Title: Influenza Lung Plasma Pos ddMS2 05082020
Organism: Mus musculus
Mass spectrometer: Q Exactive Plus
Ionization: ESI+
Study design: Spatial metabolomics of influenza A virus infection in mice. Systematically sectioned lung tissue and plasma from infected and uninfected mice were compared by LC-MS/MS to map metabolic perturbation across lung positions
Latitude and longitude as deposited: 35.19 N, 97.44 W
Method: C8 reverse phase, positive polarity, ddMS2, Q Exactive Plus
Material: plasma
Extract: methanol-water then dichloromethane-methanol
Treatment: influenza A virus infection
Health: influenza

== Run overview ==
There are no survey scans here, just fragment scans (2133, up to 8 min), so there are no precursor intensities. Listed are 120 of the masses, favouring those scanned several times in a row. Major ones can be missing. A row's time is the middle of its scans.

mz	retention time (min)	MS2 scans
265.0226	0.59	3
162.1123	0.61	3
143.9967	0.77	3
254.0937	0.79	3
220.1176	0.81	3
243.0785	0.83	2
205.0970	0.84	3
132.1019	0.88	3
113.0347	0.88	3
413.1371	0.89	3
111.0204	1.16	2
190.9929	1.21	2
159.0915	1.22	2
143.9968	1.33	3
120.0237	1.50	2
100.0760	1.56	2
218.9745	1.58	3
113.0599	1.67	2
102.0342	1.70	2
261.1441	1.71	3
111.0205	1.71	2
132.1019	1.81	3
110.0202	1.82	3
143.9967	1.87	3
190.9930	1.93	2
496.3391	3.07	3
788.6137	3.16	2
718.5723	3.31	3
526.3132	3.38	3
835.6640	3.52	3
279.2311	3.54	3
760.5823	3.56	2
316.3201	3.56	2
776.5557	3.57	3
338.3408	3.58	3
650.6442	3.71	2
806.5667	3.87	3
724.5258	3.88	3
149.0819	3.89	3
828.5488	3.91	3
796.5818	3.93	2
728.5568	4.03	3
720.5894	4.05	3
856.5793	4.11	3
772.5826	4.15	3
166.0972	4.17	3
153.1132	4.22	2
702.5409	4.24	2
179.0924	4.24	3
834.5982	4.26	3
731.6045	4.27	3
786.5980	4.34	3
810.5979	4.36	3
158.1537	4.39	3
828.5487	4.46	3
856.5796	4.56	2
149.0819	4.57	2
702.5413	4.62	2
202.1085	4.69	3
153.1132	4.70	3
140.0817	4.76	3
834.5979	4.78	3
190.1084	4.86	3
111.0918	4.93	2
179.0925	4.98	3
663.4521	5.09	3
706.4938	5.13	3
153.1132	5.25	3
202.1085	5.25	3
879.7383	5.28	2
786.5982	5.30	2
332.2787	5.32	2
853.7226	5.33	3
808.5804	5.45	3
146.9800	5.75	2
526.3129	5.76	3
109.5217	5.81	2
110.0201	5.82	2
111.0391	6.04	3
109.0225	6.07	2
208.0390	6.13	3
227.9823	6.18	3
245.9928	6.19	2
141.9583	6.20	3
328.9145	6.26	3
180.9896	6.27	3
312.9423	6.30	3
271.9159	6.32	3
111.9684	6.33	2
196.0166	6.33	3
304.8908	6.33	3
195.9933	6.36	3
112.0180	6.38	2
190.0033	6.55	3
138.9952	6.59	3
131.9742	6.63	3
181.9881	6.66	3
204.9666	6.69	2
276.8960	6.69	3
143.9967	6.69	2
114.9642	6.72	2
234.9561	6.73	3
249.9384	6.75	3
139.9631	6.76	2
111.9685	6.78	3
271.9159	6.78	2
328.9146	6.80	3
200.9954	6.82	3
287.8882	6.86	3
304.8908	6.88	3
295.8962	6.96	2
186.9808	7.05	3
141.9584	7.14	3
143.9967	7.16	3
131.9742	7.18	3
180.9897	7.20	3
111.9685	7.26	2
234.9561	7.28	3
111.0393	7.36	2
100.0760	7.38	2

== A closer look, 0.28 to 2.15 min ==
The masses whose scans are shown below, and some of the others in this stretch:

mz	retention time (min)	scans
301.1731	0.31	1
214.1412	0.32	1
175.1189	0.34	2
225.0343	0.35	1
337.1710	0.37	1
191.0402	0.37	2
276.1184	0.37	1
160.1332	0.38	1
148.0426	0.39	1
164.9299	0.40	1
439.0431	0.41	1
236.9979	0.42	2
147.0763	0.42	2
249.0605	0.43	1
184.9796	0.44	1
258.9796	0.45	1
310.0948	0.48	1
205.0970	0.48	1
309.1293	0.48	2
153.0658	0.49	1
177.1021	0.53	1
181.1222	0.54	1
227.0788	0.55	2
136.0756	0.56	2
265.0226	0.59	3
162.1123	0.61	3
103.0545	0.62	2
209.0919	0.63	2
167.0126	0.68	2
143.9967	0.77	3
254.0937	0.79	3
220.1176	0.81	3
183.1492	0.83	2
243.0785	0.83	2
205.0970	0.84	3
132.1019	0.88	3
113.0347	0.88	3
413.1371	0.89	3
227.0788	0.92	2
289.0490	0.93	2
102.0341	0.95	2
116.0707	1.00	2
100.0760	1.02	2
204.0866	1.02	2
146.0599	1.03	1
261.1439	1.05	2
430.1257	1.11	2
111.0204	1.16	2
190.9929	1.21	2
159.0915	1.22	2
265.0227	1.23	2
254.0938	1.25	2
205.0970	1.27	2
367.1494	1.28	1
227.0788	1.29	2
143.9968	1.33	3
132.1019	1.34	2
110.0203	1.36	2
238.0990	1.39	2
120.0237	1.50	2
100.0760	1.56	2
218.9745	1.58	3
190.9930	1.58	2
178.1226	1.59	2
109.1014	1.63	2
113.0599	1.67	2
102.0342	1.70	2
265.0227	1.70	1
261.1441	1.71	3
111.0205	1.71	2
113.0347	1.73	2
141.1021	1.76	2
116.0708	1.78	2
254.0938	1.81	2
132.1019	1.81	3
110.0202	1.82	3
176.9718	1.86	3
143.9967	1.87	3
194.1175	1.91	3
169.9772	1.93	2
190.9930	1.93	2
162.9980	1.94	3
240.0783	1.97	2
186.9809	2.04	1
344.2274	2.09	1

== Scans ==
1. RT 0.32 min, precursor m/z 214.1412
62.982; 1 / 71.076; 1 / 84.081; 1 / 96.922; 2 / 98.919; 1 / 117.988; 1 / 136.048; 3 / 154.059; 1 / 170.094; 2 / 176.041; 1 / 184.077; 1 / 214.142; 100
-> The ion is C9H21NNaO3+. This ion alone may not settle the call.

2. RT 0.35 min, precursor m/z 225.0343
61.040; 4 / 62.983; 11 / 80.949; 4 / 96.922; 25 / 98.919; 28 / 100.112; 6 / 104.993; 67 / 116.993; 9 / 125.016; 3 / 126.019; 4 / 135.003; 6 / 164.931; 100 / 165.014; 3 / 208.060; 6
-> Mass differences fit C6H10O5 to 62.983.

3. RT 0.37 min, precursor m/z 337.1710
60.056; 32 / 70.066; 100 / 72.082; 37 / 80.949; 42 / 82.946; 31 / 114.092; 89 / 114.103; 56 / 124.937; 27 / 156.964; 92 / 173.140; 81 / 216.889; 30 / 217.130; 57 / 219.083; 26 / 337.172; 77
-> Best ion formula, uncertain: C12H25N4O7+. (p = 0.64).
Assigned peaks: m/z 337.172 C12H25N4O7+ precursor; m/z 217.130 C8H17N4O3+; m/z 173.140 C7H17N4O+; m/z 114.103 C5H12N3+; m/z 114.092 C6H12NO+; m/z 72.082 C4H10N+; m/z 70.066 C4H8N+

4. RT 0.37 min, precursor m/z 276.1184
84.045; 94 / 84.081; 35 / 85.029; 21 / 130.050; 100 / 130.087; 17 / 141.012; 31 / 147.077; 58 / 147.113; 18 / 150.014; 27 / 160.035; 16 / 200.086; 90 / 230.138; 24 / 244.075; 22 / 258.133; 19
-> The ion is C10H18N3O6+. (p = 1.00). Class: Carboxylic acids and derivatives.
Assigned peaks: m/z 147.113 C6H15N2O2+; m/z 147.077 C5H11N2O3+; m/z 130.087 C6H12NO2+; m/z 130.050 C5H8NO3+; m/z 85.029 C4H5O2+; m/z 84.081 C5H10N+; m/z 84.045 C4H6NO+

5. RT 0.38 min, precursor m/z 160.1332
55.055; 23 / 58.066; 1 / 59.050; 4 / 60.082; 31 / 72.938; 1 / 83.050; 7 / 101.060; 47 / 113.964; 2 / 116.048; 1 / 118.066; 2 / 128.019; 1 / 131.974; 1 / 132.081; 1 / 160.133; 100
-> The ion is C8H18NO2+. (p = 1.00).
Assigned peaks: m/z 160.133 C8H18NO2+ precursor; m/z 101.060 C5H9O2+; m/z 83.050 C5H7O+; m/z 60.082 C3H10N+; m/z 59.050 C3H7O+; m/z 55.055 C4H7+

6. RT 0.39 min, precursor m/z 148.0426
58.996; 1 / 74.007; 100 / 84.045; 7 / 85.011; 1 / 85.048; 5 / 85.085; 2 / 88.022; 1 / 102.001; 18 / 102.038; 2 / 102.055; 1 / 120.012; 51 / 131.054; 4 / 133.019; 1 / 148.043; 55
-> The ion is C5H10NO2S+. (p = 0.94). Class: Carboxylic acids and derivatives.
Assigned peaks: m/z 148.043 C5H10NO2S+ precursor; m/z 120.012 C3H6NO2S+; m/z 102.001 C3H4NOS+; m/z 84.045 C4H6NO+; m/z 74.007 C2H4NS+

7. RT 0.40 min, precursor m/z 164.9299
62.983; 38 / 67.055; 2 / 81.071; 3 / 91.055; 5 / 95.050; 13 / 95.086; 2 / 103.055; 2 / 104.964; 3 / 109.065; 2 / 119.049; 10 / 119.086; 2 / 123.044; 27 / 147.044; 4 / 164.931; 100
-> Not annotated.

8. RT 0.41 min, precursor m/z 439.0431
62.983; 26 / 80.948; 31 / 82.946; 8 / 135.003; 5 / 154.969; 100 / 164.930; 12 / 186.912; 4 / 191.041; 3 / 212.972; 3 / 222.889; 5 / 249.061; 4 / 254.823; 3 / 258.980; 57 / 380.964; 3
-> Likely inorganic or metal-containing ion. (p = 0.80)

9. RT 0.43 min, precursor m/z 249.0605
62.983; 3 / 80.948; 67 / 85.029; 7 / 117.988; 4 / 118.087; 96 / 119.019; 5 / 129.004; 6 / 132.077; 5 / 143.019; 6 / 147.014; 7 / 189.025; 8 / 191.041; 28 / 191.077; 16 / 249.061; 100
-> By mass alone: 85.029 C4H5O2+.

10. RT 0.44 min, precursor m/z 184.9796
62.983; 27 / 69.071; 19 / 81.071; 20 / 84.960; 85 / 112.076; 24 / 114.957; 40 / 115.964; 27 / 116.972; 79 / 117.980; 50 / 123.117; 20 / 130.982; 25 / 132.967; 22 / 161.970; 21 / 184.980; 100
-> Likely inorganic or metal-containing ion. A better scan would help confirm this. (p = 0.78)

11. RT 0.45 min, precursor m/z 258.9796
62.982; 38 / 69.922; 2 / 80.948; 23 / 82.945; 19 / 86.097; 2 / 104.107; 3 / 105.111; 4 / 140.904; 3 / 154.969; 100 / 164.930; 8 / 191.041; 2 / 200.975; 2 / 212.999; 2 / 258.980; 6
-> Likely inorganic or metal-containing ion. (p = 0.80)

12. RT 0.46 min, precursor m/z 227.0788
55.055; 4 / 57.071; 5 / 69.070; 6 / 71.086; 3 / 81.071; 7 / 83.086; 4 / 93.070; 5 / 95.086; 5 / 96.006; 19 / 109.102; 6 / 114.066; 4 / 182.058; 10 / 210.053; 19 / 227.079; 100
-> [M+Na]+ of C11H12N2O2, probably Tryptophan, NC(Cc1c[nH]c2ccccc12)C(=O)O. (p = 0.79).
Assigned peaks: m/z 227.079 C11H12N2NaO2+ precursor; m/z 210.053 C11H9NNaO2+; m/z 182.058 C10H9NNaO+; m/z 96.006 C2H3NNaO2+; m/z 95.086 C7H11+; m/z 93.070 C7H9+; m/z 81.071 C6H9+; m/z 69.070 C5H9+; m/z 57.071 C4H9+; m/z 55.055 C4H7+
Candidates for C11H12N2O2 [M+Na]+, with the chance of each: 0.79 Tryptophan, NC(Cc1c[nH]c2ccccc12)C(=O)O; 0.04 Isotryptophan, NC(Cc1cc2ccccc2[nH]1)C(=O)O; 0.17 something else

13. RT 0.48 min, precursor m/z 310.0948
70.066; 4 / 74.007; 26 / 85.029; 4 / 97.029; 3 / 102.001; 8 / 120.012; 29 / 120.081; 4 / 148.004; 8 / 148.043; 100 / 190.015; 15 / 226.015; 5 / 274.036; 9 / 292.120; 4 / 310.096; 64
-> Tentative formulas, best first: C11H20NO7S+ 0.77. Top candidate: [M+H]+ of C11H19NO7S. Under C11H20NO7S+: fragments: 148.043 C5H10NO2S+, 120.012 C3H6NO2S+, 102.001 C3H4NOS+, 85.029 C4H5O2+, 74.007 C2H4NS+. Mass differences fit C6H10O5 to 148.043.

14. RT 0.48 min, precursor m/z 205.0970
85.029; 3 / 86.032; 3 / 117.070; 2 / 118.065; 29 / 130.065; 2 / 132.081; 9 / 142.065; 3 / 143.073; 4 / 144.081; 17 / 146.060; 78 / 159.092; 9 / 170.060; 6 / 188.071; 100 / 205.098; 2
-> Comes out with scan 12, and the two masses fit one molecule, C11H12N2O2, as [M+Na]+ there and [M+H]+ here. Neutral formula C11H12N2O2 ([M+H]+); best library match Tryptophan, SMILES NC(Cc1c[nH]c2ccccc12)C(=O)O. Could also be O=C(O)CNCc1c[nH]c2ccccc12. Class: Indoles and derivatives.
Assigned peaks: m/z 205.098 C11H13N2O2+ precursor; m/z 188.071 C11H10NO2+; m/z 170.060 C11H8NO+; m/z 159.092 C10H11N2+; m/z 146.060 C9H8NO+; m/z 144.081 C10H10N+; m/z 142.065 C10H8N+; m/z 132.081 C9H10N+; m/z 130.065 C9H8N+; m/z 118.065 C8H8N+

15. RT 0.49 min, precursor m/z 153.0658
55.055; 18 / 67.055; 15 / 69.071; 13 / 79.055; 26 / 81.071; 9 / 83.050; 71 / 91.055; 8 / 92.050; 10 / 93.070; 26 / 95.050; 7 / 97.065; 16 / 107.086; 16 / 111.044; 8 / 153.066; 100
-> Ion C7H9N2O2+, likely [M+H]+ of C7H8N2O2; structure open. (p = 0.83).
Assigned peaks: m/z 153.066 C7H9N2O2+ precursor; m/z 111.044 C6H7O2+; m/z 97.065 C6H9O+; m/z 95.050 C6H7O+; m/z 92.050 C6H6N+; m/z 83.050 C5H7O+; m/z 81.071 C6H9+; m/z 79.055 C6H7+; m/z 69.071 C5H9+; m/z 67.055 C5H7+; m/z 55.055 C4H7+

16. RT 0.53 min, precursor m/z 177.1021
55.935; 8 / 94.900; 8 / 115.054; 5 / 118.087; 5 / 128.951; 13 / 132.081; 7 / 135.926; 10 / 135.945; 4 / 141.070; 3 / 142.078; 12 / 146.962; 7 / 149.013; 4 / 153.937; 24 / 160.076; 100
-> Ion C10H13N2O+, likely [M+H]+ of C10H12N2O; structure open. (p = 0.90). Class: Indoles and derivatives.
Assigned peaks: m/z 160.076 C10H10NO+; m/z 132.081 C9H10N+; m/z 115.054 C9H7+
Candidates for C10H12N2O [M+H]+, with the chance of each: 0.25 4-Hydroxytryptamine, NCCc1c[nH]c2cccc(O)c12; 0.04 6-Hydroxytryptamine, NCCc1c[nH]c2cc(O)ccc12; 0.71 something else

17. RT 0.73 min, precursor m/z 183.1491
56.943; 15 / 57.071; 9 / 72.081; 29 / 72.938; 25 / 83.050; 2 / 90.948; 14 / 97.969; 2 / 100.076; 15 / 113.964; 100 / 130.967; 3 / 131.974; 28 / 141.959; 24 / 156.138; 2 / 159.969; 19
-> Likely inorganic or metal-containing ion. (p = 0.80)

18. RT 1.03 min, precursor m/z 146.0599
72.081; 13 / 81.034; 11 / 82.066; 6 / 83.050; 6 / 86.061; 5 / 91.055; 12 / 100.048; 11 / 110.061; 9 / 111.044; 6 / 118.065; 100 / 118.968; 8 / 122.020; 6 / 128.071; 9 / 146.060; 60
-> The ion is C9H8NO+. May be an in-source fragment. (p = 1.00).
Assigned peaks: m/z 146.060 C9H8NO+ precursor; m/z 118.065 C8H8N+; m/z 91.055 C7H7+; m/z 81.034 C5H5O+

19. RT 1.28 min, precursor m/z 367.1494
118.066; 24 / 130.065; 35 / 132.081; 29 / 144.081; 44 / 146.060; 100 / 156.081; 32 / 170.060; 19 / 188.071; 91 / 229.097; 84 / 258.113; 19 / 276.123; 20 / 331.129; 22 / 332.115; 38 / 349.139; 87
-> C17H22N2O7, [M+H]+: 1-beta-D-Glucopyranosyl-L-tryptophan or an isomer (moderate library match). NC(Cc1cn(C2OC(CO)C(O)C(O)C2O)c2ccccc12)C(=O)O. Belongs to Nucleoside and nucleotide analogues.
Assigned peaks: m/z 332.115 C17H18NO6+; m/z 258.113 C15H16NO3+; m/z 229.097 C13H13N2O2+; m/z 188.071 C11H10NO2+; m/z 170.060 C11H8NO+; m/z 156.081 C11H10N+; m/z 146.060 C9H8NO+; m/z 144.081 C10H10N+; m/z 132.081 C9H10N+; m/z 130.065 C9H8N+; m/z 118.066 C8H8N+

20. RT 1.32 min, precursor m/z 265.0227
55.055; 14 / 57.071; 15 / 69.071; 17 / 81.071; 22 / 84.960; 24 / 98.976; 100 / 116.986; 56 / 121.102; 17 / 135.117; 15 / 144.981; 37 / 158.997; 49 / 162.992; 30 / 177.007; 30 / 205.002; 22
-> Reads as calcium adduct ion (CaC7H13O8+). A better scan would help confirm this. (p = 0.90)

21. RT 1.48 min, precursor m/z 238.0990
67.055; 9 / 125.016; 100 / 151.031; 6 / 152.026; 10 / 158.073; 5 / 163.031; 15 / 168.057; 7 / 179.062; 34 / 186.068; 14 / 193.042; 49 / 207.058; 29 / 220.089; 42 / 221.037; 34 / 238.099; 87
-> [M+H]+ of C13H16ClNO, probably Ketamine, CNC1(c2ccccc2Cl)CCCCC1=O. (p = 0.79). Class: Benzene and substituted derivatives.
Assigned peaks: m/z 238.099 C13H17ClNO+ precursor; m/z 220.089 C13H15ClN+; m/z 207.058 C12H12ClO+; m/z 193.042 C11H10ClO+; m/z 179.062 C11H12Cl+; m/z 163.031 C10H8Cl+; m/z 152.026 C8H7ClN+; m/z 151.031 C9H8Cl+; m/z 125.016 C7H6Cl+ chlorobenzyl; m/z 67.055 C5H7+
Candidates for C13H16ClNO [M+H]+, with the chance of each: 0.79 Ketamine, CNC1(c2ccccc2Cl)CCCCC1=O; 0.09 1-(2-chlorophenyl)-2-methyliminocyclohexan-1-ol, CN=C1CCCCC1(O)c1ccccc1Cl; 0.12 something else

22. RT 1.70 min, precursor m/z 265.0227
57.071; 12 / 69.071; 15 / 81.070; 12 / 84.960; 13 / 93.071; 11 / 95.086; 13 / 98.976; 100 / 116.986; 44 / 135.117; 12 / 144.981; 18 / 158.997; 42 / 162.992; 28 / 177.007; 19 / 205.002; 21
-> Reads as calcium adduct ion (CaC7H13O8+). A better scan would help confirm this. (p = 0.90)

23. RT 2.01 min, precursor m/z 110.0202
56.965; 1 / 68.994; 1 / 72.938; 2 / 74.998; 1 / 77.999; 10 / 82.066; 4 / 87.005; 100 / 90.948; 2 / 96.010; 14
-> Likely inorganic or metal-containing ion. A better scan would help confirm this. (p = 0.90)

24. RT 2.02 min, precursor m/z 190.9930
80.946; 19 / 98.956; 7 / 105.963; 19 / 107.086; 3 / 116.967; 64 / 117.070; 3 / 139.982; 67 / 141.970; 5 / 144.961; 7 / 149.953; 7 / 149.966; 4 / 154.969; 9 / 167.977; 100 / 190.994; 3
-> Likely inorganic or metal-containing ion. (p = 0.80)

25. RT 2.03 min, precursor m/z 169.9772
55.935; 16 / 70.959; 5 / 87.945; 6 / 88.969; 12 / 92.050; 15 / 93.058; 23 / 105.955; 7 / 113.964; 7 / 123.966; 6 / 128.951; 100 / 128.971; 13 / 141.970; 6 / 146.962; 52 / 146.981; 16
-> Likely inorganic or metal-containing ion. (p = 0.80)

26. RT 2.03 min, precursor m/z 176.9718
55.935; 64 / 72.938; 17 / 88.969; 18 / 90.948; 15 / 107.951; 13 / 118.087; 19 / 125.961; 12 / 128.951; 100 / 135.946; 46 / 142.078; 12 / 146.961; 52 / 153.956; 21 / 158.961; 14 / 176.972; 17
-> Likely inorganic or metal-containing ion. (p = 0.80)

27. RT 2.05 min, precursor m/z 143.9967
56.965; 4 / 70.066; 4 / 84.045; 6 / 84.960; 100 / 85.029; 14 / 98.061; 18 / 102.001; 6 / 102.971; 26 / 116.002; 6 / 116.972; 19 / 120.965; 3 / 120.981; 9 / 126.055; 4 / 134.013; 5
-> Likely inorganic or metal-containing ion. (p = 0.80)

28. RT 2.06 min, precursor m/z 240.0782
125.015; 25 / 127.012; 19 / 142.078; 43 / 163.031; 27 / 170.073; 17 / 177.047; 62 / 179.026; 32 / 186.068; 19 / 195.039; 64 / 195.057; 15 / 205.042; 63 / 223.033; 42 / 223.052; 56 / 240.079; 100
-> The ion is C12H15ClNO2+. (p = 1.00). Class: Benzene and substituted derivatives.
Assigned peaks: m/z 240.079 C12H15ClNO2+ precursor; m/z 223.052 C12H12ClO2+; m/z 205.042 C12H10ClO+; m/z 195.057 C11H12ClO+; m/z 186.068 C9H13ClNO+; m/z 179.026 C10H8ClO+; m/z 177.047 C11H10Cl+; m/z 170.073 C12H10O+•; m/z 163.031 C10H8Cl+; m/z 142.078 C11H10+•; m/z 125.015 C7H6Cl+

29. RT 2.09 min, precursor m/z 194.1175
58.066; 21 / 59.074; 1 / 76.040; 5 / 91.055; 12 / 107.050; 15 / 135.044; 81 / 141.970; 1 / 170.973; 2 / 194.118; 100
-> Ion C11H16NO2+, likely [M]+ of C11H16NO2; structure open. (p = 0.87).
Assigned peaks: m/z 194.118 C11H16NO2+ precursor; m/z 135.044 C8H7O2+; m/z 107.050 C7H7O+; m/z 91.055 C7H7+; m/z 76.040 C2H6NO2+; m/z 58.066 C3H8N+
Candidates for C11H16NO2 [M]+, with the chance of each: 0.57 (4-carboxyphenyl)methyl-trimethylazanium, C[N+](C)(C)Cc1ccc(C(=O)O)cc1; 0.06 (3-carboxyphenyl)methyl-trimethylazanium, C[N+](C)(C)Cc1cccc(C(=O)O)c1; 0.37 something else

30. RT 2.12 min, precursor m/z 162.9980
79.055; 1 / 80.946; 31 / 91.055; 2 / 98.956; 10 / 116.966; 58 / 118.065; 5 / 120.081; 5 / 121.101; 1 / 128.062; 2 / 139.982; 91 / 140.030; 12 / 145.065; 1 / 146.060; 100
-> Likely inorganic or metal-containing ion. A better scan would help confirm this. (p = 0.78)

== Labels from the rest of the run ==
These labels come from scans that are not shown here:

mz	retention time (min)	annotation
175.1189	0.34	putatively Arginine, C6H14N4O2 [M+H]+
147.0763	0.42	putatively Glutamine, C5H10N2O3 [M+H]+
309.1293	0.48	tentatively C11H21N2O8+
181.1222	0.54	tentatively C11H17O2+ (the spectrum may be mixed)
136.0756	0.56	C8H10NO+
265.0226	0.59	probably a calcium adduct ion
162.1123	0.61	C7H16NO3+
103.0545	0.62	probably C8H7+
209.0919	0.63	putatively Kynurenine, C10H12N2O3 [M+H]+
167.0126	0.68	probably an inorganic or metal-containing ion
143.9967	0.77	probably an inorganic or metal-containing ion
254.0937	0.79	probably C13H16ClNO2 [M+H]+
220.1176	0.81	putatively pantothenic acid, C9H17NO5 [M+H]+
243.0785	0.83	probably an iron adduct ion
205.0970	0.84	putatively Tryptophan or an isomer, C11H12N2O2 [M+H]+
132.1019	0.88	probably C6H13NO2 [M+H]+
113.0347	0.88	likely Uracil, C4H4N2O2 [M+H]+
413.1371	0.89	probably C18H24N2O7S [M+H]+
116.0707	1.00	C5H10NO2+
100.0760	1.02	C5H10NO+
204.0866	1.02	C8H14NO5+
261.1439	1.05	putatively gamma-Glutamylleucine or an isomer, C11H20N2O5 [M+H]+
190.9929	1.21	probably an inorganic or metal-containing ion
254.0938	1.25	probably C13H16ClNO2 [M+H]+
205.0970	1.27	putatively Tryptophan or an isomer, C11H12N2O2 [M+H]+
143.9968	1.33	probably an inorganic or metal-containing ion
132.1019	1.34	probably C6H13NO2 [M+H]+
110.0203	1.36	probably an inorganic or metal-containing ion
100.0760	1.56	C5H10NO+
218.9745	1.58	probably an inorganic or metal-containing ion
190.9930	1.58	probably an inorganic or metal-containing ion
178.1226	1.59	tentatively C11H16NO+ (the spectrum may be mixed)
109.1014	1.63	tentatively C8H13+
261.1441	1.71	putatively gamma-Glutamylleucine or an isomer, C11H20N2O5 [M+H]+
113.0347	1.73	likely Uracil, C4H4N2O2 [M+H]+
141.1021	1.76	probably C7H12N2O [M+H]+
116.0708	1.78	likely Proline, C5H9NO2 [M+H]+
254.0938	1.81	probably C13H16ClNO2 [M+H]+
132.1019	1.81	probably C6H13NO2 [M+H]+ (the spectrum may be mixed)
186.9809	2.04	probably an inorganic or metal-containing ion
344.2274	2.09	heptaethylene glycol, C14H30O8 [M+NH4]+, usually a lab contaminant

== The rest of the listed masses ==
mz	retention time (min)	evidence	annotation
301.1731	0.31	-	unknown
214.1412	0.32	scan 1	probably C9H21NNaO3+
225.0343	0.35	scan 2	unknown
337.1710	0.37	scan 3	tentatively C12H25N4O7+
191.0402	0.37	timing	probably [M+2Na-H]+ of the molecule that gives 147.0763 (putatively Glutamine)
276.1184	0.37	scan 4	C10H18N3O6+
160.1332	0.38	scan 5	C8H18NO2+
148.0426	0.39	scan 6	C5H10NO2S+
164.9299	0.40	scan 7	unknown
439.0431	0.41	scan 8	probably an inorganic or metal-containing ion
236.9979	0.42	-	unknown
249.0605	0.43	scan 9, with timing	probably [M+2Na-H]+ of the molecule that gives 205.0970 (putatively Tryptophan or an isomer)
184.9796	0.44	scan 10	probably an inorganic or metal-containing ion
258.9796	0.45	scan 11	probably an inorganic or metal-containing ion
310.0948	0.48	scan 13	unknown
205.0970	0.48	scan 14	putatively Tryptophan or an isomer, C11H12N2O2 [M+H]+
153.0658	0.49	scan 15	probably C7H8N2O2 [M+H]+
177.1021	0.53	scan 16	probably C10H12N2O [M+H]+
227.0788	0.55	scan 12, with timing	probably [M+Na]+ of the molecule that gives 205.0970 (putatively Tryptophan or an isomer)
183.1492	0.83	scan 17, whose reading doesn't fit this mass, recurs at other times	unknown (perhaps background, or a peak's tail)
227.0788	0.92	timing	probably [M+Na]+ of the molecule that gives 205.0970 (putatively Tryptophan or an isomer)
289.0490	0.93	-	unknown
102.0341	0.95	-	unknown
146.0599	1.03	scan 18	C9H8NO+
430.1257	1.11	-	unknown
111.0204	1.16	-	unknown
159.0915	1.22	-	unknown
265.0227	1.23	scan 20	probably a calcium adduct ion
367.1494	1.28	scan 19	tentatively 1-beta-D-Glucopyranosyl-L-tryptophan or an isomer, C17H22N2O7 [M+H]+
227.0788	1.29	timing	probably [M+Na]+ of the molecule that gives 205.0970 (putatively Tryptophan or an isomer)
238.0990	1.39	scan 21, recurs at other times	likely Ketamine, C13H16ClNO [M+H]+ (perhaps background, or a peak's tail)
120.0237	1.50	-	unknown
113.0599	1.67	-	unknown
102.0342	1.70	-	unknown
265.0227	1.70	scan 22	probably a calcium adduct ion
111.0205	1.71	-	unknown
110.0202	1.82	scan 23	probably an inorganic or metal-containing ion
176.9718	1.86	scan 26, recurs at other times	probably an inorganic or metal-containing ion (perhaps background, or a peak's tail)
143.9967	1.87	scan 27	probably an inorganic or metal-containing ion
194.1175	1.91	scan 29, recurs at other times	probably C11H16NO2 [M]+ (perhaps background, or a peak's tail)
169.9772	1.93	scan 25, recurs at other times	probably an inorganic or metal-containing ion (perhaps background, or a peak's tail)
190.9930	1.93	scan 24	probably an inorganic or metal-containing ion
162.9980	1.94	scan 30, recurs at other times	probably an inorganic or metal-containing ion (perhaps background, or a peak's tail)
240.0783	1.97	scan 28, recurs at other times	C12H15ClNO2+ (perhaps background, or a peak's tail)

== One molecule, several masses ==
- At 0.42 min, 2 masses probably come from one molecule, putatively Glutamine (C5H10N2O3): 147.0763 [M+H]+ and 191.0402 [M+2Na-H]+.
- At 0.48 min, 3 masses probably come from one molecule, putatively Tryptophan or an isomer (C11H12N2O2): 205.0970 [M+H]+, 227.0788 [M+Na]+ and 249.0605 [M+2Na-H]+.
- At 0.84 min, 2 masses probably come from one molecule, putatively Tryptophan or an isomer (C11H12N2O2): 205.0970 [M+H]+ and 227.0788 [M+Na]+.
- At 1.27 min, 2 masses probably come from one molecule, putatively Tryptophan or an isomer (C11H12N2O2): 205.0970 [M+H]+ and 227.0788 [M+Na]+.